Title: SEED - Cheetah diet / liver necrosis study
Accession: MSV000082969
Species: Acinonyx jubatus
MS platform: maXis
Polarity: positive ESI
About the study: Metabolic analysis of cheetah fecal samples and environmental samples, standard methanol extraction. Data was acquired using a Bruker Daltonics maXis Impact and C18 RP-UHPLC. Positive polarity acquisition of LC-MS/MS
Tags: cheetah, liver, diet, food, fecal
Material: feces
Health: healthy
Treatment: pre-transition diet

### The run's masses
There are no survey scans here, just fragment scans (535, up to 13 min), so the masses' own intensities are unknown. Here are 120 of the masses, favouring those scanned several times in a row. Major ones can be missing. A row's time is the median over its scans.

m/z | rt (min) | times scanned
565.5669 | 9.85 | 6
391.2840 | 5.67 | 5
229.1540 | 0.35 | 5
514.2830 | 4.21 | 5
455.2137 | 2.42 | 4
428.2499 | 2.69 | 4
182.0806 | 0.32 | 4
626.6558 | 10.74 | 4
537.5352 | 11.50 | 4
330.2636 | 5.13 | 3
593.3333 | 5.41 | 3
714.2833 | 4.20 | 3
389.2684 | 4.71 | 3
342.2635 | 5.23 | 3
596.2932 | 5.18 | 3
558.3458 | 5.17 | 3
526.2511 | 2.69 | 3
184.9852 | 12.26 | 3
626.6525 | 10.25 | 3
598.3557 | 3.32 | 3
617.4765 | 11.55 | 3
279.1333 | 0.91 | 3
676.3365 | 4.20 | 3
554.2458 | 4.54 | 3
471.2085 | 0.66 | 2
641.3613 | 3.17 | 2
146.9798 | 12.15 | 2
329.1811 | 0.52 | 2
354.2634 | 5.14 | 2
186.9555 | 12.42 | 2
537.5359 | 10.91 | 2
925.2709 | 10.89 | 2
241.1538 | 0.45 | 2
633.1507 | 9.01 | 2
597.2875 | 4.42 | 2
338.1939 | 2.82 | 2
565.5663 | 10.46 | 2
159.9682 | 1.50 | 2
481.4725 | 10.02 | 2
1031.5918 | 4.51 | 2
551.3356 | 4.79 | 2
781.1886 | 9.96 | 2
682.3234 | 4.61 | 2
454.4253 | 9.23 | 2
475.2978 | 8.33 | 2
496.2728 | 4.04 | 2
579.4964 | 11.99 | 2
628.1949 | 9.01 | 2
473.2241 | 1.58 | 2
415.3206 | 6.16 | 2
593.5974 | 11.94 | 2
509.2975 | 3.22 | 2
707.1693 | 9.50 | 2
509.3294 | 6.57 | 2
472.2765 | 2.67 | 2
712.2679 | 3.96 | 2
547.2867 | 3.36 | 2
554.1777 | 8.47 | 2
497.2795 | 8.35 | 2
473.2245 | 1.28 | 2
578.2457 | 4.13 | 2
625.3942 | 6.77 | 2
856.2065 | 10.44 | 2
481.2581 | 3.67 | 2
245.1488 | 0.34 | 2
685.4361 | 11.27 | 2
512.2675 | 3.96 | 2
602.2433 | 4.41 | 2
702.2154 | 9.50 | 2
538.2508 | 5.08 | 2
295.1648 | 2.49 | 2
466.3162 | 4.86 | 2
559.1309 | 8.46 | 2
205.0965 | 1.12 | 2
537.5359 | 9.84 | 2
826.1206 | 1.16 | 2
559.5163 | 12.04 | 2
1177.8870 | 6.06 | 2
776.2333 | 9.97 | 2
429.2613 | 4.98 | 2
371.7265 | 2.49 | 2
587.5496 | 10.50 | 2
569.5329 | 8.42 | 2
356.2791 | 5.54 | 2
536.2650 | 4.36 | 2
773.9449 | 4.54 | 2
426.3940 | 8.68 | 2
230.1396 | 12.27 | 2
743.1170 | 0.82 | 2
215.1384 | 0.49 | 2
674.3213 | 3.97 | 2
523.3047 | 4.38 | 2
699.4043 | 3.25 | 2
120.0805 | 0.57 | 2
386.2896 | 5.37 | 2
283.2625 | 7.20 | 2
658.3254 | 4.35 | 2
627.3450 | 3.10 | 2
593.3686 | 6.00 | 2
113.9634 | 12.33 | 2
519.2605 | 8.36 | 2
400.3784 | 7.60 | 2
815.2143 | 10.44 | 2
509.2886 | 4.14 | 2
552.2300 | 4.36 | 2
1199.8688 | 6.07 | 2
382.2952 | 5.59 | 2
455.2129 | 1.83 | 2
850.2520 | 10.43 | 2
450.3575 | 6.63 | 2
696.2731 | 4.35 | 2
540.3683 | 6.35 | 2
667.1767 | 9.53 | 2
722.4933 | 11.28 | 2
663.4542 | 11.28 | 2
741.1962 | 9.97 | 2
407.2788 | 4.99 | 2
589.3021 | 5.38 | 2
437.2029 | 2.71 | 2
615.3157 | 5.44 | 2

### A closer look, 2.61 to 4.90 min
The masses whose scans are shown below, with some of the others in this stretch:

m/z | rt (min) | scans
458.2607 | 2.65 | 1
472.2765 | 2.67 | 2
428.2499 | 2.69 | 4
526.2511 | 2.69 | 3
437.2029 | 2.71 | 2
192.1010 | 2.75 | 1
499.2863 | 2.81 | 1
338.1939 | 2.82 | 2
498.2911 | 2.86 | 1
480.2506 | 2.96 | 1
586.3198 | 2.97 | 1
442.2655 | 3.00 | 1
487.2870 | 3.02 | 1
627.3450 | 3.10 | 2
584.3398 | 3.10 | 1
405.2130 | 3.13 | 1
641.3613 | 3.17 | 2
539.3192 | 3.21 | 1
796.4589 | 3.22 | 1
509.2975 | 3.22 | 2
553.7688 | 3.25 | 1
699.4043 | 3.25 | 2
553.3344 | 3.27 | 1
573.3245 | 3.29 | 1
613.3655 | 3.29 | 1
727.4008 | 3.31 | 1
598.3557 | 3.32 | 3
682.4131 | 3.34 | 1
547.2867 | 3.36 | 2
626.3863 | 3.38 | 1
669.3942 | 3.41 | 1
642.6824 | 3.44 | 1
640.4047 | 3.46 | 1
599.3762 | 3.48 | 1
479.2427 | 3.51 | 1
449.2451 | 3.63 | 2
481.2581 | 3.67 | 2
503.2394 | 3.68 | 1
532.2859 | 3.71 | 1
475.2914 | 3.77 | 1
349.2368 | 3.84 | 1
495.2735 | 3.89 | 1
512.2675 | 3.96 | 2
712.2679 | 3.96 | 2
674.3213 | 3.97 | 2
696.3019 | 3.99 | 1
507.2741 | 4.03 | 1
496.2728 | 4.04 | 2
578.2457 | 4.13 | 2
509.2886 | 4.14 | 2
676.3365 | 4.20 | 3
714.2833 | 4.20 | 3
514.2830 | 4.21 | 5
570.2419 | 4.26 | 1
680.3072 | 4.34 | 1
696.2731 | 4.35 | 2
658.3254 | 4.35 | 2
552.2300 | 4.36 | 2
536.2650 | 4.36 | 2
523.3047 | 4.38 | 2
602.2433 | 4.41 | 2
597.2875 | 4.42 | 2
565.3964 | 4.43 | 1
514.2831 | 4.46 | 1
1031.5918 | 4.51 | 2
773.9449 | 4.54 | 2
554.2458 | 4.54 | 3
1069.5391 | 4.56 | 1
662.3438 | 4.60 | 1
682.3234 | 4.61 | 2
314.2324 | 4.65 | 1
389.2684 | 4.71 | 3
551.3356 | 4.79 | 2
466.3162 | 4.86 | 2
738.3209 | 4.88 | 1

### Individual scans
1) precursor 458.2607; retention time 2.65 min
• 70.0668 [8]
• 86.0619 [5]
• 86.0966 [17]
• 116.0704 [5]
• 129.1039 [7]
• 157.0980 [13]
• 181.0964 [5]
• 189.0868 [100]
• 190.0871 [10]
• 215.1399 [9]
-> Ion C20H36N5O7+, likely [M+H]+ of C20H35N5O7; structure open. Confidence 0.73.
Assigned peaks:
189.0868 C7H13N2O4+
181.0964 C9H13N2O2+
116.0704 C5H10NO2+
86.0966 C5H12N+

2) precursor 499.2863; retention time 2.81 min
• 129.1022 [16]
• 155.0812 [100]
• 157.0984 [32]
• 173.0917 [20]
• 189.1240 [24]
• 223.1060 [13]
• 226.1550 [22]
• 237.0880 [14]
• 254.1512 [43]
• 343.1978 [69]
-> Ion formula probably C22H39N6O7+. This scan alone may not settle the call. Confidence 0.72.
Assigned peaks:
343.1978 C15H27N4O5+ (loss of C7H12N2O2)
237.0880 C12H9N6+
226.1550 C11H20N3O2+
189.1240 C8H17N2O3+
173.0917 C7H13N2O3+
155.0812 C7H11N2O2+
129.1022 C6H13N2O+

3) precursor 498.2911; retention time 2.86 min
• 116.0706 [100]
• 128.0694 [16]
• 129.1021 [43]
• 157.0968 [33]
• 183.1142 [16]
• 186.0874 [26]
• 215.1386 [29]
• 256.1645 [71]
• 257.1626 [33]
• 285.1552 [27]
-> Ion formula probably C23H40N5O7+. This scan alone may not settle the call. Confidence 0.71.
Assigned peaks:
285.1552 C12H21N4O4+
256.1645 C12H22N3O3+
215.1386 C10H19N2O3+
186.0874 C7H12N3O3+
157.0968 C7H13N2O2+
129.1021 C6H13N2O+
128.0694 C6H10NO2+
116.0706 C5H10NO2+

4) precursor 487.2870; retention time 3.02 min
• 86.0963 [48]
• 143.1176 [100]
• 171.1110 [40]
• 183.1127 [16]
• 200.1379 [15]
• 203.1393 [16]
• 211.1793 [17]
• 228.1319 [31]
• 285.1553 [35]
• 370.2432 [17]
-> Ion C21H39N6O7+, likely [M+H]+ of C21H38N6O7; structure open. Confidence 0.86. Likely class: Polypeptides.
Assigned peaks:
370.2432 C17H32N5O4+ (loss of C4H7NO3)
285.1553 C12H21N4O4+
228.1319 C8H16N6O2+•
211.1793 C12H23N2O+
203.1393 C9H19N2O3+
200.1379 C9H18N3O2+
183.1127 C9H15N2O2+
143.1176 C7H15N2O+
86.0963 C5H12N+

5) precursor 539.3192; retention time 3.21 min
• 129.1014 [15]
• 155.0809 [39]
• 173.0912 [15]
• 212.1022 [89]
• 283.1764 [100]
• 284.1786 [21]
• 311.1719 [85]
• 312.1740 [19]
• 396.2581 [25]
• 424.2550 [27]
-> Ion formula probably C25H43N6O7+. Confidence 0.69.
Assigned peaks:
424.2550 C20H34N5O5+ (loss of C5H9NO2)
396.2581 C19H34N5O4+ (loss of C6H9NO3)
283.1764 C13H23N4O3+
212.1022 C9H14N3O3+
173.0912 C7H13N2O3+
155.0809 C7H11N2O2+
129.1014 C6H13N2O+

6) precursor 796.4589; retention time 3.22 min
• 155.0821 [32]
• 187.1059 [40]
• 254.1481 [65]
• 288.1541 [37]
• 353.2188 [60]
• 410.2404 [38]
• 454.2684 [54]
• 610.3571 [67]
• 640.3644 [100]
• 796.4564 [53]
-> Ion formula probably C36H62N9O11+. Confidence 0.65.
Assigned peaks:
796.4564 C36H62N9O11+ (precursor)
288.1541 C12H22N3O5+
155.0821 C7H11N2O2+

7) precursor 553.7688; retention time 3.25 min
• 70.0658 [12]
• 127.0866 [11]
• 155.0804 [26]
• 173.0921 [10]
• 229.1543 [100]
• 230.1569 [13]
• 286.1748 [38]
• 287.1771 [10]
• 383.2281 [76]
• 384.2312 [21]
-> Low-mass fragments fit 127.0866 C6H11N2O+, 70.0658 C4H8N+. No confident formula. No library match.

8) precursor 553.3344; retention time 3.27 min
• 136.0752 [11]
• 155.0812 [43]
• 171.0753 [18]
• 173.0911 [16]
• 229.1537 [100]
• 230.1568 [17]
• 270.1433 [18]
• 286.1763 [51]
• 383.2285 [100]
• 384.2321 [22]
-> Low-mass fragments fit 173.0911 C7H13N2O3+, 171.0753 C7H11N2O3+. No confident formula. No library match.

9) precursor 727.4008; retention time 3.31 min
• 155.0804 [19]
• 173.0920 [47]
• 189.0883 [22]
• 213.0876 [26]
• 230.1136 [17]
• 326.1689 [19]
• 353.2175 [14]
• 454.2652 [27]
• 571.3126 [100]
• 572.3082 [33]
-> No confident formula. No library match.

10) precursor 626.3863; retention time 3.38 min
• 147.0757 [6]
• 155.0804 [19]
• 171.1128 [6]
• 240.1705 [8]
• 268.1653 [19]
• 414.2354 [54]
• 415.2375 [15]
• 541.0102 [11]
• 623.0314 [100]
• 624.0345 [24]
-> Low-mass fragments fit 147.0757 C5H11N2O3+. No confident formula. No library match.

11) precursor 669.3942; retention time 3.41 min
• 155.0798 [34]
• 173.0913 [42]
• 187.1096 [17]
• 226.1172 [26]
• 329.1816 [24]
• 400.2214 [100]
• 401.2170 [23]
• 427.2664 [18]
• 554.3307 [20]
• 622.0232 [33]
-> Low-mass fragments fit 173.0913 C7H13N2O3+. No confident formula. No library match.

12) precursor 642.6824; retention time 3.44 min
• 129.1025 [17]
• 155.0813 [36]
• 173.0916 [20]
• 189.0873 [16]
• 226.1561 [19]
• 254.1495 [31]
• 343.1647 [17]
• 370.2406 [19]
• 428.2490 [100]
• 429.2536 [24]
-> Low-mass fragments fit 173.0916 C7H13N2O3+, 129.1025 C6H13N2O+. No confident formula. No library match.

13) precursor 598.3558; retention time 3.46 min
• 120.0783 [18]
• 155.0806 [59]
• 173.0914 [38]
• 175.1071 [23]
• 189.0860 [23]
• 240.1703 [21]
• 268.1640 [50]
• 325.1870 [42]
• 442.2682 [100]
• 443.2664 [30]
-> Ion C27H48N7O8+, likely [M+H]+ of C27H47N7O8; structure open. This scan alone may not settle the call. Confidence 0.71.
Assigned peaks:
443.2664 C24H35N4O4+
442.2682 C25H36N3O4+
325.1870 C15H25N4O4+
268.1640 C13H22N3O3+
240.1703 C12H22N3O2+
189.0860 C7H13N2O4+
175.1071 C7H15N2O3+
173.0914 C7H13N2O3+
155.0806 C7H11N2O2+

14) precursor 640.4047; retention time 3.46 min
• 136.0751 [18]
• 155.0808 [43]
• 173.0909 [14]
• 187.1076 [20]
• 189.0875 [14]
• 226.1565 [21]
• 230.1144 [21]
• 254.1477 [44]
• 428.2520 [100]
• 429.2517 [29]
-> Low-mass fragments fit 173.0909 C7H13N2O3+. No confident formula. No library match.

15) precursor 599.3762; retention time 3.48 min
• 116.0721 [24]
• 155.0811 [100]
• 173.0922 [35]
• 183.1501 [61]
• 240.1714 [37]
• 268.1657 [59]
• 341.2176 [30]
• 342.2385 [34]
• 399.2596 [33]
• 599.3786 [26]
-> No confident formula. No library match.

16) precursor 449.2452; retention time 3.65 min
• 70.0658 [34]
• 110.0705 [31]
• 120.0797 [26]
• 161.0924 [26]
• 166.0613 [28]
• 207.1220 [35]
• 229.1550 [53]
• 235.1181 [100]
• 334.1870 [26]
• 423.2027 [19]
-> Likely magnesium adduct ion: MgC17H37N4O8+. Confidence 0.81.

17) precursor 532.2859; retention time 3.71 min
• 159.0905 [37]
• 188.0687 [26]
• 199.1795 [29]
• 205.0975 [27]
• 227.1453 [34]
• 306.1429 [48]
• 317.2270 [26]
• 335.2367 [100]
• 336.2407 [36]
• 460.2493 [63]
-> Low-mass fragments fit 159.0905 C10H11N2+. Often a marker: 159.0905 (tryptophan immonium); isomers are possible. No confident formula. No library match.

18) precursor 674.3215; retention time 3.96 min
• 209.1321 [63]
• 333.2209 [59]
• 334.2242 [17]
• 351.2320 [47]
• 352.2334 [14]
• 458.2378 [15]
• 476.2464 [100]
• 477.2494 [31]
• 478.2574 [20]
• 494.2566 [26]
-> Ion formula probably C32H52NO12S+. Confidence 0.59.
Possible structures for C32H51NO12S [M+H]+ (probability):
CC(CCC(=O)NCCS(=O)(=O)O)C1CCC2C3C(O)CC4=CC(=O)CCC4(C)C3CC(OC3OC(CO)C(O)C(O)C3O)C12C (in silico): 0.08
CC(CCC(=O)NCCS(=O)(=O)O)C1CCC2C3C(OC4OC(CO)C(O)C(O)C4O)CC4=CC(=O)CCC4(C)C3CC(O)C12C (in silico): 0.04
something else: 0.88
Assigned peaks:
494.2566 C26H40NO6S+ (loss of C6H12O6)
478.2574 C29H36NO5+
458.2378 C22H36NO9+
351.2320 C24H31O2+
333.2209 C24H29O+
209.1321 C16H17+

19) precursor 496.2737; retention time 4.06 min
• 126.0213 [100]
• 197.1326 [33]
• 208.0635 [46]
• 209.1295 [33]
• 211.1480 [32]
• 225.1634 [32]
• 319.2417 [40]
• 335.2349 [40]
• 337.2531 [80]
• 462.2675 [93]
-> Ion C26H42NO6S+, likely [M+H-H2O]+ of C26H43NO7S; structure open. Confidence 0.76. Likely class: Steroids and steroid derivatives.
Possible structures (probability):
CC(CCC(=O)NCCS(=O)(=O)O)C1CCC2C3=CCC4CC(O)CCC4(C)C3=CC(O)C21C as [M+H]+ (in silico): 0.10
CC(CCC(=O)NCCS(=O)(=O)O)C1CCC2C3C(O)CC4CC(=O)CCC4(C)C3CC(O)C12C as [M+H-H2O]+: 0.09
something else: 0.81
Assigned peaks:
335.2349 C24H31O+
319.2417 C24H31+
225.1634 C17H21+
211.1480 C16H19+
208.0635 C7H14NO4S+
197.1326 C15H17+
126.0213 C2H8NO3S+

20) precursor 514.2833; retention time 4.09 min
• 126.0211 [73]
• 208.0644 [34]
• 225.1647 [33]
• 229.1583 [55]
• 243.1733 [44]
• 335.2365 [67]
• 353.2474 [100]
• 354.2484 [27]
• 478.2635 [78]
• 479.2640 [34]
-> Tentatively CC(CCC(=O)NCCS(=O)(=O)O)C1CCC2C3C(O)CC4CC(=O)CCC4(C)C3CC(O)C12C or a related isomer (C26H43NO7S, [M+H]+). Confidence 0.69. Likely class: Steroids and steroid derivatives.
Assigned peaks:
478.2635 C26H40NO5S+ (loss of 2 H2O)
353.2474 C24H33O2+
335.2365 C24H31O+
243.1733 C17H23O+
229.1583 C16H21O+
208.0644 C7H14NO4S+
126.0211 C2H8NO3S+

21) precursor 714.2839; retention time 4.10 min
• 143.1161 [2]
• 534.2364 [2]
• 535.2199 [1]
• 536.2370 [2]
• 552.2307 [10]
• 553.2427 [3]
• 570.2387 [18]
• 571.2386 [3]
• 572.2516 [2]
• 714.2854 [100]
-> Neutral losses: C6H10O5 to 552.2307. No confident formula. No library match.

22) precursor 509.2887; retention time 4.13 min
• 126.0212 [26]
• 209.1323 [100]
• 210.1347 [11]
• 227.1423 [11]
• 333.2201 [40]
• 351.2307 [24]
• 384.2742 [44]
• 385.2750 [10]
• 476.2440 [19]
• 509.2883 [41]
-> Ion C23H45N2O8S+, likely [M+H]+ of C23H44N2O8S; structure open. This scan alone may not settle the call. Confidence 0.86.
Possible structures for C23H44N2O8S [M+H]+ (probability):
C[N+](C)(C)CC(CC(=O)[O-])OC(=O)CCCCCCCCCCCCC(=O)NCCS(=O)(=O)O (in silico): 0.18
something else: 0.82
Assigned peaks:
509.2883 C23H45N2O8S+ (precursor)
476.2440 C23H40O8S+•
384.2742 C21H38NO5+ (loss of C2H7NO3S)
351.2307 C16H35N2O4S+ (loss of C7H10O4)
333.2201 C16H33N2O3S+ (loss of C7H12O5)
227.1423 C16H19O+
126.0212 C2H8NO3S+

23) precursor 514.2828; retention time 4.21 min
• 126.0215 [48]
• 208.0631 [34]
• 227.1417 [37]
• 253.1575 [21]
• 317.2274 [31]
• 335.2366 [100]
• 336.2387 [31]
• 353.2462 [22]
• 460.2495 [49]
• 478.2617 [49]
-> [M+H]+ of C26H43NO7S; best candidate, uncertain: 7-oxo-taurodeoxycholate, CC(CCC(=O)NCCS(=O)(=O)O)C1CCC2C3C(=O)CC4CC(O)CCC4(C)C3CC(O)C12C. Confidence 0.52. Likely class: Steroids and steroid derivatives.
Possible structures for C26H43NO7S [M+H]+ (probability):
7-oxo-taurodeoxycholate, CC(CCC(=O)NCCS(=O)(=O)O)C1CCC2C3C(=O)CC4CC(O)CCC4(C)C3CC(O)C12C: 0.52
something else: 0.48
Assigned peaks:
478.2617 C26H40NO5S+ (loss of 2 H2O)
460.2495 C26H38NO4S+ (loss of 3 H2O)
353.2462 C24H33O2+
335.2366 C24H31O+
253.1575 C18H21O+
227.1417 C16H19O+
208.0631 C7H14NO4S+
126.0215 C2H8NO3S+

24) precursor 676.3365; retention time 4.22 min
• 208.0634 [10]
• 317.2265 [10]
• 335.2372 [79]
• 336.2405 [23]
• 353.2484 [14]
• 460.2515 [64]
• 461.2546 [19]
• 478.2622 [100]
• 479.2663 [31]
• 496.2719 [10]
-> Ion C32H54NO12S+, likely [M+H]+ of C32H53NO12S; structure open. Confidence 0.83. Likely class: Steroids and steroid derivatives.
Assigned peaks:
496.2719 C26H42NO6S+ (loss of C6H12O6)
460.2515 C22H38NO9+
335.2372 C24H31O+
317.2265 C24H29+
208.0634 C7H14NO4S+

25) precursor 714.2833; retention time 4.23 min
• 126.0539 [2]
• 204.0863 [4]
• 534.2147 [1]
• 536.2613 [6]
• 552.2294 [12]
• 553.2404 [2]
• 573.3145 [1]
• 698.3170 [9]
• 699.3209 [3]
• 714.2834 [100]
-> Neutral losses: C6H10O5 to 552.2294. No confident formula. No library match.

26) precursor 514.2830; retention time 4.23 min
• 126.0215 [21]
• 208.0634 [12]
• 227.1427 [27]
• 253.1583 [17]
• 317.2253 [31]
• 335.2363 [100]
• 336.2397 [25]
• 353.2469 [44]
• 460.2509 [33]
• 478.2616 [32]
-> [M+H]+ of C26H43NO7S, probably 7-oxo-taurodeoxycholate, CC(CCC(=O)NCCS(=O)(=O)O)C1CCC2C3C(=O)CC4CC(O)CCC4(C)C3CC(O)C12C. Confidence 0.70. Likely class: Steroids and steroid derivatives.
Possible structures for C26H43NO7S [M+H]+ (probability):
7-oxo-taurodeoxycholate, CC(CCC(=O)NCCS(=O)(=O)O)C1CCC2C3C(=O)CC4CC(O)CCC4(C)C3CC(O)C12C: 0.70
something else: 0.30
Assigned peaks:
478.2616 C26H40NO5S+ (loss of 2 H2O)
460.2509 C26H38NO4S+ (loss of 3 H2O)
353.2469 C24H33O2+
335.2363 C24H31O+
317.2253 C24H29+
253.1583 C18H21O+
227.1427 C16H19O+
208.0634 C7H14NO4S+ (piece *C(C)CCC(=O)NCCS(=O)(=O)O)
126.0215 C2H8NO3S+

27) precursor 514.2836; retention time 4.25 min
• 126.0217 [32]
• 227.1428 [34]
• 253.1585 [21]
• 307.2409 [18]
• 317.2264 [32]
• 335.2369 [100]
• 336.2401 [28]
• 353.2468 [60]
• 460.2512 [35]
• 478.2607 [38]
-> [M+H]+ of C26H43NO7S, probably 7-oxo-taurodeoxycholate, CC(CCC(=O)NCCS(=O)(=O)O)C1CCC2C3C(=O)CC4CC(O)CCC4(C)C3CC(O)C12C. Confidence 0.70. Likely class: Steroids and steroid derivatives.
Possible structures for C26H43NO7S [M+H]+ (probability):
7-oxo-taurodeoxycholate, CC(CCC(=O)NCCS(=O)(=O)O)C1CCC2C3C(=O)CC4CC(O)CCC4(C)C3CC(O)C12C: 0.70
something else: 0.30
Assigned peaks:
478.2607 C26H40NO5S+ (loss of 2 H2O)
460.2512 C26H38NO4S+ (loss of 3 H2O)
353.2468 C24H33O2+
335.2369 C24H31O+
317.2264 C24H29+
307.2409 C23H31+
253.1585 C18H21O+
227.1428 C16H19O+
126.0217 C2H8NO3S+

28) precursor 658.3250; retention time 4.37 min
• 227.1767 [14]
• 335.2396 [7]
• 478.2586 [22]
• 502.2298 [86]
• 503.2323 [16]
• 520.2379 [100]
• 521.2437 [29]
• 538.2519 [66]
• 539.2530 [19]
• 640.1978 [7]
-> Composition C32H52NO11S+; not identified further. This scan alone may not settle the call.

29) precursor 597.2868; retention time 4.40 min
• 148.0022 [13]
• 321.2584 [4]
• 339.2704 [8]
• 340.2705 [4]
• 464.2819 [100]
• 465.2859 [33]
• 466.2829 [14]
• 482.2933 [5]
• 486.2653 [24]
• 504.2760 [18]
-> [M+NH4]+ of C26H45NO9S2; probably taurodeoxycholic acid 3-sulfate, CC(CCC(=O)NCCS(=O)(=O)O)C1CCC2C3CCC4CC(OS(=O)(=O)O)CCC4(C)C3CC(O)C12C or a near isomer. Confidence 0.80. Likely class: Steroids and steroid derivatives.
Possible structures for C26H45NO9S2 [M+NH4]+ (probability):
taurodeoxycholic acid 3-sulfate, CC(CCC(=O)NCCS(=O)(=O)O)C1CCC2C3CCC4CC(OS(=O)(=O)O)CCC4(C)C3CC(O)C12C: 0.46
Taurochenodeoxycholic acid 3-sulfate, CC(CCC(=O)NCCS(=O)(=O)O)C1CCC2C3C(O)CC4CC(OS(=O)(=O)O)CCC4(C)C3CCC12C: 0.21
Taurochenodeoxycholic acid 7-sulfate, CC(CCC(=O)NCCS(=O)(=O)O)C1CCC2C3C(OS(=O)(=O)O)CC4CC(O)CCC4(C)C3CCC12C: 0.04
something else: 0.29
Assigned peaks:
504.2760 C25H44O8S+•
482.2933 C23H48NO5S2+ (loss of C3HNO4)
466.2829 C22H44NO7S+ (loss of C4H5NO2S)
464.2819 C22H42NO9+ (loss of C4H7NS2)
339.2704 C21H39OS+

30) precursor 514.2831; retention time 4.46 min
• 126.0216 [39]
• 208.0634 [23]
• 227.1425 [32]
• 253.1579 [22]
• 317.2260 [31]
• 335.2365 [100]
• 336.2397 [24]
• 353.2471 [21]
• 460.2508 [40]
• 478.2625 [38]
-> [M+H]+ of C26H43NO7S; best candidate, uncertain: 7-oxo-taurodeoxycholate, CC(CCC(=O)NCCS(=O)(=O)O)C1CCC2C3C(=O)CC4CC(O)CCC4(C)C3CC(O)C12C. Confidence 0.53. Likely class: Steroids and steroid derivatives.
Possible structures for C26H43NO7S [M+H]+ (probability):
7-oxo-taurodeoxycholate, CC(CCC(=O)NCCS(=O)(=O)O)C1CCC2C3C(=O)CC4CC(O)CCC4(C)C3CC(O)C12C: 0.53
something else: 0.47
Assigned peaks:
478.2625 C26H40NO5S+ (loss of 2 H2O)
460.2508 C26H38NO4S+ (loss of 3 H2O)
353.2471 C24H33O2+
335.2365 C24H31O+
317.2260 C24H29+
253.1579 C18H21O+
227.1425 C16H19O+
208.0634 C7H14NO4S+
126.0216 C2H8NO3S+

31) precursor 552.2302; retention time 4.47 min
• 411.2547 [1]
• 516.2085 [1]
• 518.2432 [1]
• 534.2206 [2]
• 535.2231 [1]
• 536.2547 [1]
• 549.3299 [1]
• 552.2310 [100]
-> Neutral losses: H2O to 534.2206, H2S to 518.2432, 2 H2O to 516.2085. No confident formula. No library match.

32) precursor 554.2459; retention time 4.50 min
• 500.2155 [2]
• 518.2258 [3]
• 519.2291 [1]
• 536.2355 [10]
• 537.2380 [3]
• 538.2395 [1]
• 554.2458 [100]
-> Neutral losses: H2O to 536.2355, 2 H2O to 518.2258, 3 H2O to 500.2155. Formula candidates: C34H37NO4P+, score 0.86. If right, neutral C34H36NO4P, [M+H]+. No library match.

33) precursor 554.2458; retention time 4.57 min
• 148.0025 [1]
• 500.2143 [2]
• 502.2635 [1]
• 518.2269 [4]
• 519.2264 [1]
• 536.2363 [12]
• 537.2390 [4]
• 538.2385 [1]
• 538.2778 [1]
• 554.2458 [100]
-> Neutral losses: H2O to 536.2363, 3 H2O to 500.2143. No confident formula. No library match.

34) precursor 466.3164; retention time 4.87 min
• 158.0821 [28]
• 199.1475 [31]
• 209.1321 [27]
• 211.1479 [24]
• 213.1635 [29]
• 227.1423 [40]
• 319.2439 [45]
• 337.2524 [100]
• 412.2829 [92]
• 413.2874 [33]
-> [M+H]+ of C26H43NO6, probably glycocholic acid, CC(CCC(=O)NCC(=O)O)C1CCC2C3C(O)CC4CC(O)CCC4(C)C3CC(O)C12C. Confidence 0.88. Likely class: Steroids and steroid derivatives.
Possible structures for C26H43NO6 [M+H]+ (probability):
glycocholic acid, CC(CCC(=O)NCC(=O)O)C1CCC2C3C(O)CC4CC(O)CCC4(C)C3CC(O)C12C: 0.88
something else: 0.12
Assigned peaks:
412.2829 C26H38NO3+ (loss of 3 H2O)
337.2524 C24H33O+
227.1423 C16H19O+
213.1635 C16H21+
211.1479 C16H19+
209.1321 C16H17+
199.1475 C15H19+

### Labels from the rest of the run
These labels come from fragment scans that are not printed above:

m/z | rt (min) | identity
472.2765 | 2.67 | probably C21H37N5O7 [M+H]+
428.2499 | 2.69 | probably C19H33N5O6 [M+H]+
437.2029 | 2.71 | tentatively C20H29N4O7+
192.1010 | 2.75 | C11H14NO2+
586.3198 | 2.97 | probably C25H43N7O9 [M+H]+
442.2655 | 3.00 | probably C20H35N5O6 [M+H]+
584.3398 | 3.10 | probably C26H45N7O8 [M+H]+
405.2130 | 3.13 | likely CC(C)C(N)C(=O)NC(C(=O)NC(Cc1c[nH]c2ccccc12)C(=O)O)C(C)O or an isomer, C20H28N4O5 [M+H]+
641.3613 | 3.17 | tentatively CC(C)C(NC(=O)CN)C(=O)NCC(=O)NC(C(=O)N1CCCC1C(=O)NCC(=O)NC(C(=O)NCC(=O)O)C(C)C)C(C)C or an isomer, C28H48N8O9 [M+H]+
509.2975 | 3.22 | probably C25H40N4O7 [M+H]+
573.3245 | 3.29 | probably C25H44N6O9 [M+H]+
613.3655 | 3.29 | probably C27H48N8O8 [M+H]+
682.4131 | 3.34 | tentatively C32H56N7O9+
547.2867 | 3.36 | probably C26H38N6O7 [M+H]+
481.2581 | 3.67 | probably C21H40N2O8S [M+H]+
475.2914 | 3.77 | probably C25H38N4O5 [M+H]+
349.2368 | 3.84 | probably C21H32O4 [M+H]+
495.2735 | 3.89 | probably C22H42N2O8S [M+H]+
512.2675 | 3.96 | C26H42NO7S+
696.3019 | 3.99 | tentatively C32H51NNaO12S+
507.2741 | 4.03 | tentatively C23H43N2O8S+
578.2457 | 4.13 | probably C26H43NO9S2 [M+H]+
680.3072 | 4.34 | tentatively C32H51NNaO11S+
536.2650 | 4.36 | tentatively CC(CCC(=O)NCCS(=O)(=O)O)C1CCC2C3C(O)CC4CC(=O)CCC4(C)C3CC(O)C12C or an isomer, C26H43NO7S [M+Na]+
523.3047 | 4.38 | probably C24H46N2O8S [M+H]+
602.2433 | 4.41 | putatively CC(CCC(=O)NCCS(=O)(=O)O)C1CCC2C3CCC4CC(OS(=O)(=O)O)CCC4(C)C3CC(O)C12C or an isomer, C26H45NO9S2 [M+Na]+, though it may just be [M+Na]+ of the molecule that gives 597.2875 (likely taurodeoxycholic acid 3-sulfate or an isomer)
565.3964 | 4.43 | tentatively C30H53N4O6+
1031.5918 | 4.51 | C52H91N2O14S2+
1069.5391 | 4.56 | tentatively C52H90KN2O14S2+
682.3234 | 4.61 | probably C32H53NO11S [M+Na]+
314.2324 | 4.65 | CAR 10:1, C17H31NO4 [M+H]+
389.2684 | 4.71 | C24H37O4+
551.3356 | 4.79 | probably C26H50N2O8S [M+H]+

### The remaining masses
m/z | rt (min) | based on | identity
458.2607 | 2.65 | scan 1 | probably C20H35N5O7 [M+H]+
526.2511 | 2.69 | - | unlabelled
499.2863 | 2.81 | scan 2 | tentatively C22H39N6O7+
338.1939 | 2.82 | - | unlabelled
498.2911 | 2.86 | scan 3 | tentatively C23H40N5O7+
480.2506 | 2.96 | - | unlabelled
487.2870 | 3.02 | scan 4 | probably C21H38N6O7 [M+H]+
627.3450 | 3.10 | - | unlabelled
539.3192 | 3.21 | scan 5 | tentatively C25H43N6O7+
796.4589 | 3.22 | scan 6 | tentatively C36H62N9O11+
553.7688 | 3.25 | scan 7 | unlabelled
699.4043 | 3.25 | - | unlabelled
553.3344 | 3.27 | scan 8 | unlabelled
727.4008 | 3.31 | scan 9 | unlabelled
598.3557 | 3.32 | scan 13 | probably C27H47N7O8 [M+H]+
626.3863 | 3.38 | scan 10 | unlabelled
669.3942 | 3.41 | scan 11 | unlabelled
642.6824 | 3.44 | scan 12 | unlabelled
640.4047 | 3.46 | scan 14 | unlabelled
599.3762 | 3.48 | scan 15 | unlabelled
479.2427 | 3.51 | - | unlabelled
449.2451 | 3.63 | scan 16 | probably a magnesium adduct ion
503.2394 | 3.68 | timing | probably [M+Na]+ of the molecule that gives 481.2581 (C21H40N2O8S)
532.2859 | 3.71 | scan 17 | unlabelled
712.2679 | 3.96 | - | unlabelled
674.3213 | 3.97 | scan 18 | tentatively C32H52NO12S+
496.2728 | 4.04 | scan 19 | probably C26H43NO7S [M+H-H2O]+
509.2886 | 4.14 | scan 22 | probably C23H44N2O8S [M+H]+
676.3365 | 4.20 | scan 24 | probably C32H53NO12S [M+H]+
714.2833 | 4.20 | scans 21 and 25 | unlabelled
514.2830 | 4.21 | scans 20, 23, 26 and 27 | likely 7-oxo-taurodeoxycholate, C26H43NO7S [M+H]+
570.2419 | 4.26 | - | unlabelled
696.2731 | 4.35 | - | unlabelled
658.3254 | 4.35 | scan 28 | probably C32H52NO11S+
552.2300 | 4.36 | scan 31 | unlabelled
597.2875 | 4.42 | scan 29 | likely taurodeoxycholic acid 3-sulfate or an isomer, C26H45NO9S2 [M+NH4]+
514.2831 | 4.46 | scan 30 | tentatively 7-oxo-taurodeoxycholate, C26H43NO7S [M+H]+
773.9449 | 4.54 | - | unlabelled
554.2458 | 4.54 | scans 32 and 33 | unlabelled
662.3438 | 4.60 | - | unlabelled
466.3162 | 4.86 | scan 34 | likely glycocholic acid, C26H43NO6 [M+H]+
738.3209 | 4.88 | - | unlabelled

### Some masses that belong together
- At 3.67 min, 2 masses probably come from one molecule, C21H40N2O8S: 481.2581 [M+H]+ and 503.2394 [M+Na]+.